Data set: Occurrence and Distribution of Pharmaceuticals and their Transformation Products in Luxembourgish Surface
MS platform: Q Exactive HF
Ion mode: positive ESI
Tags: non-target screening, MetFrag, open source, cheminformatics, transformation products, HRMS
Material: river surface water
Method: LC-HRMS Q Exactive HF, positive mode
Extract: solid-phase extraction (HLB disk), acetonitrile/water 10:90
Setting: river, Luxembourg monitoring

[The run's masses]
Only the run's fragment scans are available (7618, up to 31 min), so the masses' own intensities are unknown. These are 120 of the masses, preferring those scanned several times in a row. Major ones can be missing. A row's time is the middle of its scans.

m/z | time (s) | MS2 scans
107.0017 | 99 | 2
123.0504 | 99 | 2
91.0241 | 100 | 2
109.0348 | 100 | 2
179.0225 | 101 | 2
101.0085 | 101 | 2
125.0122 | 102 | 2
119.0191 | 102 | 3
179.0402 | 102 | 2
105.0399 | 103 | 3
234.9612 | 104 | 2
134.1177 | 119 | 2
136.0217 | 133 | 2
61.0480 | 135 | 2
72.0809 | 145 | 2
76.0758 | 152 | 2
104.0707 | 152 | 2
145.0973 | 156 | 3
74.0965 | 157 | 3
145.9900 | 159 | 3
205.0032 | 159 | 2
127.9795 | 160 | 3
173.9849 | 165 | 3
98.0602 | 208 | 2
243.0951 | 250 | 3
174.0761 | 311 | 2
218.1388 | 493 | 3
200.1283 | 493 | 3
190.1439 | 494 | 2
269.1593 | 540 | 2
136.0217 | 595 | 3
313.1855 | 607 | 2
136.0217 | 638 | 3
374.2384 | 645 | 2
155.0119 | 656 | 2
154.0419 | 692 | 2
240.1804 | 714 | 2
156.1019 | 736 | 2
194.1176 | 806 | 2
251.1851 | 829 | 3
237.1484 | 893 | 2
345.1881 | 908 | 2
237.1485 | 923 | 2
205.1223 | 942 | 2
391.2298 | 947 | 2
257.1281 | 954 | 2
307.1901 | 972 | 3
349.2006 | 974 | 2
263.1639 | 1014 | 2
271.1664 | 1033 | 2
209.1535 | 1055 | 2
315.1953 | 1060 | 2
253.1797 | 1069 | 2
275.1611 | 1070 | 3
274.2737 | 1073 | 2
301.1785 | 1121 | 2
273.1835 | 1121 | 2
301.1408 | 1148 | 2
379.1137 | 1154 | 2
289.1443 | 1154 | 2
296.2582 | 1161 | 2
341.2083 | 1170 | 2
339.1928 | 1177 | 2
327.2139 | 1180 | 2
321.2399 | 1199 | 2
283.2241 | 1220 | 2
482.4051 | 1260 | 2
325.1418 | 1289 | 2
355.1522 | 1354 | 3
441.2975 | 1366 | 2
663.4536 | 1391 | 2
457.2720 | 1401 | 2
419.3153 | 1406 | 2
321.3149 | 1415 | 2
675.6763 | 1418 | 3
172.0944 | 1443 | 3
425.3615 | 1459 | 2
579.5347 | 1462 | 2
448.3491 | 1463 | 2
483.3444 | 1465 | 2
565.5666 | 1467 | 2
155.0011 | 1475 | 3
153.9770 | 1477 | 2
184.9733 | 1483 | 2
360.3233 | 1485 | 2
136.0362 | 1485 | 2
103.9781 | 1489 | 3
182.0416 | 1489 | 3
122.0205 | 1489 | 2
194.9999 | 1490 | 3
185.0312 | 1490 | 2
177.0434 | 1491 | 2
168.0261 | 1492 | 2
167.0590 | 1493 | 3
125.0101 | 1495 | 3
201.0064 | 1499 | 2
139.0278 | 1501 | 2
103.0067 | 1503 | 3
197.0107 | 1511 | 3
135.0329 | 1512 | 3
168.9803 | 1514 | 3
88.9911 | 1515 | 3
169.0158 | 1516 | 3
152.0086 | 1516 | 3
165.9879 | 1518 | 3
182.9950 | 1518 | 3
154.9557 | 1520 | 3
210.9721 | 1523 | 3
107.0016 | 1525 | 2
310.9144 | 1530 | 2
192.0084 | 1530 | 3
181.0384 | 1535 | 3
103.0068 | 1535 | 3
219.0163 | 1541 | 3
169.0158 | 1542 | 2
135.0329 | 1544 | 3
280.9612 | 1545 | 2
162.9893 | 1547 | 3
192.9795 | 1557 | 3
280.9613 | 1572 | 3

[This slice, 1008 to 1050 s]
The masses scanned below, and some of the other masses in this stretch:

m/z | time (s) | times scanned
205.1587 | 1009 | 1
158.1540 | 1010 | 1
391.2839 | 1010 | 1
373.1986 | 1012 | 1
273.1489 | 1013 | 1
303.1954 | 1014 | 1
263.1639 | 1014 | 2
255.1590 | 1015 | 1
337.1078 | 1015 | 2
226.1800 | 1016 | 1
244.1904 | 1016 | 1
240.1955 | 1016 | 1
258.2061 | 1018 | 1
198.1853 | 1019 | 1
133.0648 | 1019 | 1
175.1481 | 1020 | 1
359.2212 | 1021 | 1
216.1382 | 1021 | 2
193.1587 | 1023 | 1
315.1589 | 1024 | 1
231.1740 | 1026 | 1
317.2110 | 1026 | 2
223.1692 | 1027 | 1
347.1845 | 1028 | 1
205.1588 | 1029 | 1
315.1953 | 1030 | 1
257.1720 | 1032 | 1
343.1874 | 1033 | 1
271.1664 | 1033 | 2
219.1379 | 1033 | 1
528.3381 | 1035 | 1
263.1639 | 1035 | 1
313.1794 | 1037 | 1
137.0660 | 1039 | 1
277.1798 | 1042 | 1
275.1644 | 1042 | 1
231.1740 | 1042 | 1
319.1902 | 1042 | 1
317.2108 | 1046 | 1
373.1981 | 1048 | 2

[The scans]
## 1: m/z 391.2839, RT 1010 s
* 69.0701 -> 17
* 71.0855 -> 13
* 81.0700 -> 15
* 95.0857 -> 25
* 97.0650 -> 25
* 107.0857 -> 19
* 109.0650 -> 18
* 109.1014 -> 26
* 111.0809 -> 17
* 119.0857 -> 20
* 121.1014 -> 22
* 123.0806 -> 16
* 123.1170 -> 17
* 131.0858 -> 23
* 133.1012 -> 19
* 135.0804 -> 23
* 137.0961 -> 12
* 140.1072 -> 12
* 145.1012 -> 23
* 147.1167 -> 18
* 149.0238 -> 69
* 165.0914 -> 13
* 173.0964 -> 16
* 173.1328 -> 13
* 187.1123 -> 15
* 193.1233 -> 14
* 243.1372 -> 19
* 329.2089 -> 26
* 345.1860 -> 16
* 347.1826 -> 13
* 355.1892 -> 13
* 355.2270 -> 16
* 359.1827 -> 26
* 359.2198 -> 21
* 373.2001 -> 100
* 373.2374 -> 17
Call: Best ion formula, uncertain: C24H39O4+. Estimated probability 0.72.
Annotated peaks: 69.0701 = C5H9+; 71.0855 = C5H11+; 81.0700 = C6H9+; 95.0857 = C7H11+; 97.0650 = C6H9O+; 107.0857 = C8H11+; 109.0650 = C7H9O+; 109.1014 = C8H13+; 111.0809 = C7H11O+; 119.0857 = C9H11+; 121.1014 = C9H13+; 123.0806 = C8H11O+; 123.1170 = C9H15+; 131.0858 = C10H11+; 133.1012 = C10H13+; 135.0804 = C9H11O+; 137.0961 = C9H13O+; 145.1012 = C11H13+; 147.1167 = C11H15+; 149.0238 = C8H5O3+; 165.0914 = C10H13O2+; 173.0964 = C12H13O+; 173.1328 = C13H17+; 187.1123 = C13H15O+; 193.1233 = C12H17O2+

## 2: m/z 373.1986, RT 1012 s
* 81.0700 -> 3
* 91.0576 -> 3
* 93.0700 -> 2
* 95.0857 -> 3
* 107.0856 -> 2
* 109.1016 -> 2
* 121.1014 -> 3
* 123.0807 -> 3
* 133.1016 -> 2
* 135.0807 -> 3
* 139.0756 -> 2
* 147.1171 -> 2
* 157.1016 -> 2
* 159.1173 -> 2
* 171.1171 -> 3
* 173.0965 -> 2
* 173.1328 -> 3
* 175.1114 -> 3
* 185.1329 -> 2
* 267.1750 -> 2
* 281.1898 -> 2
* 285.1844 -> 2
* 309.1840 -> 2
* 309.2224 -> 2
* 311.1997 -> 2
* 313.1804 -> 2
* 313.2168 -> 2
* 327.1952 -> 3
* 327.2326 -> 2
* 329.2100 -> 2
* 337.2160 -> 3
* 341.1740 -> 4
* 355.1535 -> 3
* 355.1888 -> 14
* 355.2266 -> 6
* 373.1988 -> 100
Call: C20H30NaO5+; most likely C20H30O5 as [M+Na]+. No structure assigned. Estimated probability 0.99.
Annotated peaks: 81.0700 = C6H9+; 93.0700 = C7H9+; 95.0857 = C7H11+; 107.0856 = C8H11+; 109.1016 = C8H13+; 121.1014 = C9H13+; 123.0807 = C8H11O+; 133.1016 = C10H13+; 135.0807 = C9H11O+; 139.0756 = C8H11O2+; 147.1171 = C11H15+; 157.1016 = C12H13+; 159.1173 = C12H15+; 171.1171 = C13H15+; 173.0965 = C12H13O+; 173.1328 = C13H17+; 175.1114 = C12H15O+; 185.1329 = C14H17+; 267.1750 = C19H23O+; 281.1898 = C20H25O+; 285.1844 = C19H25O2+; 309.1840 = C19H26NaO2+ (loss of CH2O2 + H2O); 311.1997 = C19H28NaO2+ (loss of CH2O3); 313.1804 = C20H25O3+; 329.2100 = C19H30NaO3+ (loss of CO2); 341.1740 = C19H26NaO4+ (loss of CH4O); 355.1888 = C20H28NaO4+ (loss of H2O); 373.1988 = precursor

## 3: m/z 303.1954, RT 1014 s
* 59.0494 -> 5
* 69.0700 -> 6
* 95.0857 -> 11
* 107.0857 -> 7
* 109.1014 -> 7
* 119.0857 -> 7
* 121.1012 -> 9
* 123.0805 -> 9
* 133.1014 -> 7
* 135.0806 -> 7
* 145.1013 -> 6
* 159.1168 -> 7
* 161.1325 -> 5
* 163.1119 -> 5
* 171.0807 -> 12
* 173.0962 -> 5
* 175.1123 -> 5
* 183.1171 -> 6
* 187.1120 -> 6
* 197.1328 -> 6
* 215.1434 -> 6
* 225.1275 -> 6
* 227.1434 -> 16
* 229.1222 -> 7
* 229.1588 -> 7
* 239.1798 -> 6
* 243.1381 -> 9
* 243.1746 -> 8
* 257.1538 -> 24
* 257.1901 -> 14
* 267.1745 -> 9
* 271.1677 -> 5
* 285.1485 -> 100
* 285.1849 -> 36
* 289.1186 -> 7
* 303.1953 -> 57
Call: Ion formula C19H27O3+; adduct and structure open. Estimated probability 1.00.
Annotated peaks: 59.0494 = C3H7O+; 69.0700 = C5H9+; 95.0857 = C7H11+; 107.0857 = C8H11+; 109.1014 = C8H13+; 119.0857 = C9H11+; 121.1012 = C9H13+; 123.0805 = C8H11O+; 133.1014 = C10H13+; 135.0806 = C9H11O+; 145.1013 = C11H13+; 159.1168 = C12H15+; 161.1325 = C12H17+; 163.1119 = C11H15O+; 171.0807 = C12H11O+; 173.0962 = C12H13O+; 175.1123 = C12H15O+; 183.1171 = C14H15+; 187.1120 = C13H15O+; 197.1328 = C15H17+; 215.1434 = C15H19O+ (loss of C4H8O2); 225.1275 = C16H17O+; 227.1434 = C16H19O+ (loss of C3H8O2); 229.1222 = C15H17O2+ (loss of C4H10O); 229.1588 = C16H21O+ (loss of C3H6O2); 239.1798 = C18H23+ (loss of CH2O2 + H2O); 243.1381 = C16H19O2+ (loss of C3H8O); 243.1746 = C17H23O+ (loss of C2H4O2); 257.1538 = C17H21O2+ (loss of C2H6O); 257.1901 = C18H25O+ (loss of CH2O2); 267.1745 = C19H23O+ (loss of 2 H2O); 285.1849 = C19H25O2+ (loss of H2O); 303.1953 = precursor

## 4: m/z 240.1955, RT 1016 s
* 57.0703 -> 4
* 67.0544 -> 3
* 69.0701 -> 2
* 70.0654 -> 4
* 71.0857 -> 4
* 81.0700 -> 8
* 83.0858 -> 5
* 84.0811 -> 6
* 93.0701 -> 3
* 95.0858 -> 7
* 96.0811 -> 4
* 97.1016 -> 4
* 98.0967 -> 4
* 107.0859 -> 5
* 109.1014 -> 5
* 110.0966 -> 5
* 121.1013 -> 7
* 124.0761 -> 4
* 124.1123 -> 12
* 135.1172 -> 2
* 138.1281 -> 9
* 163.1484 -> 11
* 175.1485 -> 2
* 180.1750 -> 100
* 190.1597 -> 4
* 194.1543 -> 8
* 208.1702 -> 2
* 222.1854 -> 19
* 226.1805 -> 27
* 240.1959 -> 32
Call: Ion formula C14H26NO2+; adduct and structure open. Estimated probability 0.99.
Annotated peaks: 57.0703 = C4H9+; 70.0654 = C4H8N+; 71.0857 = C5H11+; 81.0700 = C6H9+; 83.0858 = C6H11+; 84.0811 = C5H10N+; 95.0858 = C7H11+; 96.0811 = C6H10N+; 97.1016 = C7H13+; 98.0967 = C6H12N+; 107.0859 = C8H11+; 109.1014 = C8H13+; 110.0966 = C7H12N+; 121.1013 = C9H13+; 124.0761 = C7H10NO+; 124.1123 = C8H14N+; 138.1281 = C9H16N+; 163.1484 = C12H19+ (loss of C2H7NO2); 180.1750 = C12H22N+ (loss of C2H4O2); 190.1597 = C13H20N+; 194.1543 = C12H20NO+ (loss of C2H6O); 222.1854 = C14H24NO+ (loss of H2O); 226.1805 = C13H24NO2+ (loss of CH2); 240.1959 = precursor

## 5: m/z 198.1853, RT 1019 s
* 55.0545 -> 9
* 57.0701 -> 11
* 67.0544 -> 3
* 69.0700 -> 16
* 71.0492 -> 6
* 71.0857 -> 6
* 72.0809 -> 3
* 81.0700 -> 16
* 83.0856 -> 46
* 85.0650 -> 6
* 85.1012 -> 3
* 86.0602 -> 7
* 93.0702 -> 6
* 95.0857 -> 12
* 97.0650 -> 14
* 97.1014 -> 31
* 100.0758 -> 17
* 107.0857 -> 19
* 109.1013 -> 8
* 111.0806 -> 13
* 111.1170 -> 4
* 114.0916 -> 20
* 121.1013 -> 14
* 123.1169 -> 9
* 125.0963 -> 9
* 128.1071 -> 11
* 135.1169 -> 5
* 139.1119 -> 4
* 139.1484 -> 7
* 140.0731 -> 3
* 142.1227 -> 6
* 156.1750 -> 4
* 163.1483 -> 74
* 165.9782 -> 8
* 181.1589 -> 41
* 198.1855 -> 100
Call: Ion formula C12H24NO+; adduct and structure open. Estimated probability 1.00.
Annotated peaks: 55.0545 = C4H7+; 57.0701 = C4H9+; 67.0544 = C5H7+; 69.0700 = C5H9+; 71.0492 = C4H7O+; 71.0857 = C5H11+; 72.0809 = C4H10N+; 81.0700 = C6H9+; 83.0856 = C6H11+; 85.0650 = C5H9O+; 86.0602 = C4H8NO+; 93.0702 = C7H9+; 95.0857 = C7H11+; 97.0650 = C6H9O+; 97.1014 = C7H13+; 100.0758 = C5H10NO+ (loss of C7H14); 107.0857 = C8H11+; 109.1013 = C8H13+ (loss of C4H11NO); 111.0806 = C7H11O+ (loss of C5H13N); 111.1170 = C8H15+ (loss of C4H9NO); 114.0916 = C6H12NO+ (loss of C6H12); 121.1013 = C9H13+; 123.1169 = C9H15+ (loss of C3H9NO); 125.0963 = C8H13O+ (loss of C4H11N); 128.1071 = C7H14NO+ (loss of C5H10); 135.1169 = C10H15+; 139.1119 = C9H15O+ (loss of C3H9N); 139.1484 = C10H19+ (loss of C2H5NO); 142.1227 = C8H16NO+ (loss of C4H8); 156.1750 = C10H22N+ (loss of C2H2O); 163.1483 = C12H19+ (loss of H2O + NH3); 181.1589 = C12H21O+ (loss of NH3); 198.1855 = precursor

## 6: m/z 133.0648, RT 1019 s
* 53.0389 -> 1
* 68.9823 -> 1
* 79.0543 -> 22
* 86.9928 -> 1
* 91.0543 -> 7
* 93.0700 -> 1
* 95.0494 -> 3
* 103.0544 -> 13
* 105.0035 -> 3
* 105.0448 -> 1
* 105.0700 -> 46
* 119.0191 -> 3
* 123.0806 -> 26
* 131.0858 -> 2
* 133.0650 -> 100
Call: Ion formula C9H9O+; adduct and structure open. Estimated probability 1.00. Likely class: Benzene and substituted derivatives.
Annotated peaks: 79.0543 = C6H7+ (loss of C3H2O); 91.0543 = C7H7+ (loss of C2H2O); 95.0494 = C6H7O+ (loss of C3H2); 103.0544 = C8H7+ (loss of CH2O); 105.0700 = C8H9+ (loss of CO); 133.0650 = precursor

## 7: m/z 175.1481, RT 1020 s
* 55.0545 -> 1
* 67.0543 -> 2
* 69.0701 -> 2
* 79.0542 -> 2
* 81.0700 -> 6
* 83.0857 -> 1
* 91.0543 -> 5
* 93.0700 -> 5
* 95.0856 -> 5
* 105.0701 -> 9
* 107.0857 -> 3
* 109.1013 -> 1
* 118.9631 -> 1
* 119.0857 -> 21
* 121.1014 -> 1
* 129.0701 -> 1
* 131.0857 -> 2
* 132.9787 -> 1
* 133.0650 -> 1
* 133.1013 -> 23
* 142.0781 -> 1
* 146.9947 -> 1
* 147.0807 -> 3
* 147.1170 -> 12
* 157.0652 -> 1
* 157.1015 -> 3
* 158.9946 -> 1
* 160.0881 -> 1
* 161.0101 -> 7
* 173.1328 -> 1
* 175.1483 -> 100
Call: Ion formula C13H19+; adduct and structure open. Estimated probability 1.00.
Candidates for C13H20O [M+H-H2O]+, with the chance of each: 2,5,5-trimethyl-1,3,6,7-tetrahydronaphthalen-2-ol, CC1(O)CC=C2C(=CCCC2(C)C)C1 (0.12); CC1=CC2=CC(O)CC(C)(C)C2CC1 (in silico) (0.03); something else (0.85)
Annotated peaks: 67.0543 = C5H7+; 69.0701 = C5H9+; 79.0542 = C6H7+ (loss of C7H12); 81.0700 = C6H9+ (loss of C7H10); 91.0543 = C7H7+ (loss of C6H12); 93.0700 = C7H9+ (loss of C6H10); 95.0856 = C7H11+ (loss of C6H8); 105.0701 = C8H9+ (loss of C5H10); 107.0857 = C8H11+ (loss of C5H8); 109.1013 = C8H13+ (loss of C5H6); 119.0857 = C9H11+ (loss of C4H8); 131.0857 = C10H11+ (loss of C3H8); 133.1013 = C10H13+ (loss of C3H6); 147.1170 = C11H15+ (loss of C2H4); 175.1483 = precursor

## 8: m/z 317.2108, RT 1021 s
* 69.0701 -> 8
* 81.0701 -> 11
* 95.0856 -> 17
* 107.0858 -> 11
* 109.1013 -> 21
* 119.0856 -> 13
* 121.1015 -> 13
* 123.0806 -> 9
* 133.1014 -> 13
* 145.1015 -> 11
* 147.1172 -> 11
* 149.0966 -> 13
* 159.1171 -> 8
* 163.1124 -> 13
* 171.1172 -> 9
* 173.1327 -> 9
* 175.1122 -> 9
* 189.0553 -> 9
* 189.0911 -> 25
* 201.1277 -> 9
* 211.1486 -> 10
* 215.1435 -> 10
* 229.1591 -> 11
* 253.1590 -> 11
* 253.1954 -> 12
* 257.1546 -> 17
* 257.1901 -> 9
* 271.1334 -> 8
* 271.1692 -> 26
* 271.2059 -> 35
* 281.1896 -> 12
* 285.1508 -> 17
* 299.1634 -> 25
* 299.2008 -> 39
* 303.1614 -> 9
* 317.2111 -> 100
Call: Ion formula C20H29O3+; adduct and structure open. Estimated probability 1.00.
Annotated peaks: 69.0701 = C5H9+; 81.0701 = C6H9+; 95.0856 = C7H11+; 107.0858 = C8H11+; 109.1013 = C8H13+; 119.0856 = C9H11+; 121.1015 = C9H13+; 123.0806 = C8H11O+; 133.1014 = C10H13+; 145.1015 = C11H13+; 147.1172 = C11H15+; 149.0966 = C10H13O+; 159.1171 = C12H15+; 163.1124 = C11H15O+; 171.1172 = C13H15+; 173.1327 = C13H17+; 175.1122 = C12H15O+; 189.0553 = C11H9O3+; 189.0911 = C12H13O2+; 201.1277 = C14H17O+; 211.1486 = C16H19+; 215.1435 = C15H19O+; 229.1591 = C16H21O+ (loss of C4H8O2); 253.1590 = C18H21O+; 253.1954 = C19H25+ (loss of CH2O2 + H2O); 257.1546 = C17H21O2+ (loss of C3H8O); 257.1901 = C18H25O+ (loss of C2H4O2); 271.1692 = C18H23O2+ (loss of C2H6O); 271.2059 = C19H27O+ (loss of CH2O2); 281.1896 = C20H25O+ (loss of 2 H2O); 299.2008 = C20H27O2+ (loss of H2O); 317.2111 = precursor

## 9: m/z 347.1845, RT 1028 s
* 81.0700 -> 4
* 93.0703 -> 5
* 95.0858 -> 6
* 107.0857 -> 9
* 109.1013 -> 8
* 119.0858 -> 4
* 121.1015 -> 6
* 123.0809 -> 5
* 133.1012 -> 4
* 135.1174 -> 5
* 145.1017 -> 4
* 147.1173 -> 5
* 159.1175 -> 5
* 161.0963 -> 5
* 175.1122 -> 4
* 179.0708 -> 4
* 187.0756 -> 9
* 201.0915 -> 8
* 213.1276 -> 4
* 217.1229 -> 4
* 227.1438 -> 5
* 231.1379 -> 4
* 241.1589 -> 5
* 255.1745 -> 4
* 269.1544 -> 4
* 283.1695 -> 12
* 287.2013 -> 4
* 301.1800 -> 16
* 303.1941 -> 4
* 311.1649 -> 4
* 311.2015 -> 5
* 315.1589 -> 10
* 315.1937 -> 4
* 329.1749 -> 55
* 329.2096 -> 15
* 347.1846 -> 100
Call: Ion formula C20H27O5+; adduct and structure open. Estimated probability 0.95.
Annotated peaks: 81.0700 = C6H9+; 93.0703 = C7H9+; 95.0858 = C7H11+; 107.0857 = C8H11+; 109.1013 = C8H13+; 119.0858 = C9H11+; 121.1015 = C9H13+; 123.0809 = C8H11O+; 133.1012 = C10H13+; 135.1174 = C10H15+; 145.1017 = C11H13+; 147.1173 = C11H15+; 159.1175 = C12H15+; 161.0963 = C11H13O+; 175.1122 = C12H15O+; 179.0708 = C10H11O3+; 187.0756 = C12H11O2+; 201.0915 = C13H13O2+; 213.1276 = C15H17O+; 217.1229 = C14H17O2+; 227.1438 = C16H19O+; 231.1379 = C15H19O2+; 241.1589 = C17H21O+; 255.1745 = C18H23O+ (loss of C2H4O4); 269.1544 = C18H21O2+ (loss of C2H6O3); 283.1695 = C19H23O2+ (loss of CH2O2 + H2O); 301.1800 = C19H25O3+ (loss of CH2O2); 311.1649 = C20H23O3+ (loss of 2 H2O); 315.1589 = C19H23O4+ (loss of CH4O); 329.1749 = C20H25O4+ (loss of H2O); 347.1846 = precursor

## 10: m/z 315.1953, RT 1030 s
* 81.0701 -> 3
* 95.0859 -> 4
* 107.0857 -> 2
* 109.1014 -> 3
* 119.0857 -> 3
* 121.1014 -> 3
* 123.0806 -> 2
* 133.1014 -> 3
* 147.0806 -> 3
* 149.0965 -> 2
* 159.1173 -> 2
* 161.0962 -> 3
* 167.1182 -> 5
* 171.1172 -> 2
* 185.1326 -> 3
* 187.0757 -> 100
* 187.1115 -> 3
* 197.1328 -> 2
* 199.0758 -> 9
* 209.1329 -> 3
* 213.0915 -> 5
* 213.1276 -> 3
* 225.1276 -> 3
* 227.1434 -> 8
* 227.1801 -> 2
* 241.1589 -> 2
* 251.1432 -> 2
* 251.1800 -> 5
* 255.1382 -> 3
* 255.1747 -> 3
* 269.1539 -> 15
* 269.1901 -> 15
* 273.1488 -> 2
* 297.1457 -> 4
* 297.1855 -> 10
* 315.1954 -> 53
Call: Ion formula C20H27O3+; adduct and structure open. Estimated probability 0.99.
Annotated peaks: 95.0859 = C7H11+; 187.0757 = C12H11O2+; 199.0758 = C13H11O2+; 213.0915 = C14H13O2+; 227.1434 = C16H19O+ (loss of C4H8O2); 251.1800 = C19H23+ (loss of CH2O2 + H2O); 269.1539 = C18H21O2+ (loss of C2H6O); 269.1901 = C19H25O+ (loss of CH2O2); 297.1855 = C20H25O2+ (loss of H2O); 315.1954 = precursor

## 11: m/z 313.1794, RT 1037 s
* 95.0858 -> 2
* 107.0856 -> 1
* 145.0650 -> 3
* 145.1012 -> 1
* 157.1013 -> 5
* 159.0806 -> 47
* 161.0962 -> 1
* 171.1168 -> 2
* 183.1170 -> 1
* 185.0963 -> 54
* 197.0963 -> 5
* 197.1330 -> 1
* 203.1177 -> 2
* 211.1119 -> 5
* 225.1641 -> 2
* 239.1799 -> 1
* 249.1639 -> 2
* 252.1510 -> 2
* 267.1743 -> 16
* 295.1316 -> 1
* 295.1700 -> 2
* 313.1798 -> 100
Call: Ion formula C20H25O3+; adduct and structure open. Estimated probability 1.00. Likely class: Prenol lipids.
Annotated peaks: 145.0650 = C10H9O+; 157.1013 = C12H13+; 159.0806 = C11H11O+; 171.1168 = C13H15+; 185.0963 = C13H13O+; 197.0963 = C14H13O+; 211.1119 = C15H15O+; 267.1743 = C19H23O+ (loss of CH2O2); 295.1700 = C20H23O2+ (loss of H2O); 313.1798 = precursor

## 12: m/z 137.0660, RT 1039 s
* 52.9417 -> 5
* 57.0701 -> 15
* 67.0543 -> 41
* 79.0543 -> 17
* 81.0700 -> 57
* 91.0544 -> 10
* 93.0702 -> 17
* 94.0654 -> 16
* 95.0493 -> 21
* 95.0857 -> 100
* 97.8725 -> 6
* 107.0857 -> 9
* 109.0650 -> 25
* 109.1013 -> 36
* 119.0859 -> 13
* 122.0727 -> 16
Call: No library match. No formula scored well.

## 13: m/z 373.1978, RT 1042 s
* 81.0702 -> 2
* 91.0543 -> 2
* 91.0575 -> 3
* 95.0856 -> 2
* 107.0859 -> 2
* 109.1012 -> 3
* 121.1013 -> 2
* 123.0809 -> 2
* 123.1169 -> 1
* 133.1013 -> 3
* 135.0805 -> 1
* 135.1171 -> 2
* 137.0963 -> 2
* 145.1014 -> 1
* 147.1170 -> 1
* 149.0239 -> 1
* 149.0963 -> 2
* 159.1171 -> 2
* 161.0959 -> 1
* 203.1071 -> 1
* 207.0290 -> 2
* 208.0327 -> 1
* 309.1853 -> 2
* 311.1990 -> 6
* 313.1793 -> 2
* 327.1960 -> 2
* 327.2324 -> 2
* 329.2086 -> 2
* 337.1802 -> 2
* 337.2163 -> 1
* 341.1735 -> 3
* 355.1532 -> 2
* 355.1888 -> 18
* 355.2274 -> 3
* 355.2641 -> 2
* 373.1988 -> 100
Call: Best ion formula, uncertain: C20H30NaO5+. Estimated probability 0.59.
Annotated peaks: 81.0702 = C6H9+; 91.0543 = C7H7+; 95.0856 = C7H11+; 107.0859 = C8H11+; 109.1012 = C8H13+; 121.1013 = C9H13+; 123.0809 = C8H11O+; 123.1169 = C9H15+; 133.1013 = C10H13+; 135.0805 = C9H11O+; 135.1171 = C10H15+; 137.0963 = C9H13O+; 145.1014 = C11H13+; 147.1170 = C11H15+; 149.0239 = C8H5O3+; 149.0963 = C10H13O+; 159.1171 = C12H15+; 161.0959 = C11H13O+; 203.1071 = C13H15O2+; 311.1990 = C19H28NaO2+ (loss of CH2O3); 329.2086 = C19H30NaO3+ (loss of CO2); 341.1735 = C19H26NaO4+ (loss of CH4O); 355.1888 = C20H28NaO4+ (loss of H2O); 373.1988 = precursor

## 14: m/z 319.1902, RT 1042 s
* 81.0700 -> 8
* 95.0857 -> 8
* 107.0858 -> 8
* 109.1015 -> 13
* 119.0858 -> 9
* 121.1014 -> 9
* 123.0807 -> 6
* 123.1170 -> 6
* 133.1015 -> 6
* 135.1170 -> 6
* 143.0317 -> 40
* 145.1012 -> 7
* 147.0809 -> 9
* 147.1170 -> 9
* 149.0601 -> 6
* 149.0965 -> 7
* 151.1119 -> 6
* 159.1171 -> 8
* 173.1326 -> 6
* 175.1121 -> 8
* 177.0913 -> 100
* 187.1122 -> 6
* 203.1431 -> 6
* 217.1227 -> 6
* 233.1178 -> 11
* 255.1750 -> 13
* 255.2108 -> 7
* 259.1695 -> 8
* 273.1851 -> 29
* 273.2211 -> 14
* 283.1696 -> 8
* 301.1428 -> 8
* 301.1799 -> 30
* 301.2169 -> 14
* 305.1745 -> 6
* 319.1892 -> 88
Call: Ion formula C19H27O4+; adduct and structure open. Estimated probability 1.00.
Annotated peaks: 81.0700 = C6H9+; 95.0857 = C7H11+; 107.0858 = C8H11+; 109.1015 = C8H13+; 119.0858 = C9H11+; 121.1014 = C9H13+; 123.0807 = C8H11O+; 123.1170 = C9H15+; 133.1015 = C10H13+; 135.1170 = C10H15+; 145.1012 = C11H13+; 147.0809 = C10H11O+; 147.1170 = C11H15+; 149.0601 = C9H9O2+; 149.0965 = C10H13O+; 151.1119 = C10H15O+; 159.1171 = C12H15+; 173.1326 = C13H17+; 175.1121 = C12H15O+; 177.0913 = C11H13O2+; 187.1122 = C13H15O+; 203.1431 = C14H19O+; 217.1227 = C14H17O2+; 233.1178 = C14H17O3+ (loss of C5H10O); 255.1750 = C18H23O+ (loss of CH2O2 + H2O); 259.1695 = C17H23O2+ (loss of C2H4O2); 273.1851 = C18H25O2+ (loss of CH2O2); 283.1696 = C19H23O2+ (loss of 2 H2O); 301.1799 = C19H25O3+ (loss of H2O); 305.1745 = C18H25O4+ (loss of CH2); 319.1892 = precursor

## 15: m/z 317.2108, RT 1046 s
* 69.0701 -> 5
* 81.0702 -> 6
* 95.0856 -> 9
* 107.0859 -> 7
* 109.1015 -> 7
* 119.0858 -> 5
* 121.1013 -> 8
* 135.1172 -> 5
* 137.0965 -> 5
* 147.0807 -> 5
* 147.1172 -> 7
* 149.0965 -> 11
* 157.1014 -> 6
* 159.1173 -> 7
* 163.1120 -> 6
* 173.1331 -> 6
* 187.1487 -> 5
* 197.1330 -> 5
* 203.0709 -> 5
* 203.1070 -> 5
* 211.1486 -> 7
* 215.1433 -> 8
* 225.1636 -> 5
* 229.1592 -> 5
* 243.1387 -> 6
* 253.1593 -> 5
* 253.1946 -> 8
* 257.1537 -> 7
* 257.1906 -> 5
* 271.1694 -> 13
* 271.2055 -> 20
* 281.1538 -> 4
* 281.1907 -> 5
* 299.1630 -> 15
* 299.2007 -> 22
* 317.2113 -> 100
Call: Ion formula C20H29O3+; adduct and structure open. Estimated probability 1.00.
Candidates, with the chance of each: 12-hydroxy-kaura-9(11),16-dien-18-oic acid, C=C1CC23CCC4C(C)(C(=O)O)CCCC4(C)C2=CC(O)C1C3 as [M+H]+ (0.07); CC(C)C1(O)C=C2C(=O)CC3C(C)(C(=O)O)CCCC3(C)C2CC1 as [M+H-H2O]+ (0.05); something else (0.88)
Annotated peaks: 69.0701 = C5H9+; 81.0702 = C6H9+; 95.0856 = C7H11+; 107.0859 = C8H11+; 109.1015 = C8H13+; 119.0858 = C9H11+; 121.1013 = C9H13+; 135.1172 = C10H15+; 137.0965 = C9H13O+; 147.0807 = C10H11O+; 147.1172 = C11H15+; 149.0965 = C10H13O+; 157.1014 = C12H13+; 159.1173 = C12H15+; 163.1120 = C11H15O+; 173.1331 = C13H17+; 187.1487 = C14H19+; 197.1330 = C15H17+; 203.0709 = C12H11O3+; 203.1070 = C13H15O2+; 211.1486 = C16H19+; 215.1433 = C15H19O+; 225.1636 = C17H21+ (loss of C3H8O3); 229.1592 = C16H21O+ (loss of C4H8O2); 243.1387 = C16H19O2+ (loss of C4H10O); 253.1593 = C18H21O+; 253.1946 = C19H25+ (loss of CH2O2 + H2O); 257.1537 = C17H21O2+ (loss of C3H8O); 257.1906 = C18H25O+ (loss of C2H4O2); 271.1694 = C18H23O2+ (loss of C2H6O); 271.2055 = C19H27O+ (loss of CH2O2); 281.1907 = C20H25O+ (loss of 2 H2O); 299.2007 = C20H27O2+ (loss of H2O); 317.2113 = precursor

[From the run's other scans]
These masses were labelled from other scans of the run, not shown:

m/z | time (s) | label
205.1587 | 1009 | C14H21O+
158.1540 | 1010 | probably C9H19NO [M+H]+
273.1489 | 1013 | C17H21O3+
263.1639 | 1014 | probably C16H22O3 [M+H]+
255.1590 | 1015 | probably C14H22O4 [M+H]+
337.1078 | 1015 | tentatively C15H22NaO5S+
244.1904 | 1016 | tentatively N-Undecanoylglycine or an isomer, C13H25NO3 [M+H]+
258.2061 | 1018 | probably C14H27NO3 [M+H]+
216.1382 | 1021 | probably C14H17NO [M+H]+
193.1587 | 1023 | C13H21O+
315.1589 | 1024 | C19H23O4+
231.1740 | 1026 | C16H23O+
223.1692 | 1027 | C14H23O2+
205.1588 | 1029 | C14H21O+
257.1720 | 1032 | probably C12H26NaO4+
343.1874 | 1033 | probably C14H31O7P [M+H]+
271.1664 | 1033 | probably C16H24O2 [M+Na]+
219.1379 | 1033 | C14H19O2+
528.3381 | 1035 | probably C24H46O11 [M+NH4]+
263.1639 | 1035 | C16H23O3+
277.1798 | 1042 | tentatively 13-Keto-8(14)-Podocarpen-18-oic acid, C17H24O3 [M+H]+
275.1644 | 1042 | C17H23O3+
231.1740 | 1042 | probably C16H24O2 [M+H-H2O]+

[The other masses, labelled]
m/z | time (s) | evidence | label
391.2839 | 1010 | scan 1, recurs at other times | tentatively C24H39O4+ (perhaps background, or a peak's tail)
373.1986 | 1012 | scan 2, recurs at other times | probably C20H30O5 [M+Na]+ (perhaps background, or a peak's tail)
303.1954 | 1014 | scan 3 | C19H27O3+
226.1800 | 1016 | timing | probably [M+H-H2O]+ of the molecule that gives 244.1904 (tentatively N-Undecanoylglycine or an isomer)
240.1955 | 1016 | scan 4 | C14H26NO2+
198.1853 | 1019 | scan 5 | C12H24NO+
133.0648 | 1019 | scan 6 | C9H9O+
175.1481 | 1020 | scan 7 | C13H19+
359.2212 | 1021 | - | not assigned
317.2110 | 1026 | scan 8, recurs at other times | C20H29O3+ (perhaps background, or a peak's tail)
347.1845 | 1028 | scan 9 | C20H27O5+
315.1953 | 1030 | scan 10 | C20H27O3+
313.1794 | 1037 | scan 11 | C20H25O3+
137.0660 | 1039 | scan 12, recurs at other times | not assigned (perhaps background, or a peak's tail)
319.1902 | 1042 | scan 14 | C19H27O4+
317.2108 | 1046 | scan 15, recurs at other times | C20H29O3+ (perhaps background, or a peak's tail)
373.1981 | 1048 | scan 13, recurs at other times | tentatively C20H30NaO5+ (perhaps background, or a peak's tail)

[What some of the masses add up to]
- At 1016 s, 2 masses probably come from one molecule, tentatively N-Undecanoylglycine or an isomer (C13H25NO3): 244.1904 [M+H]+ and 226.1800 [M+H-H2O]+.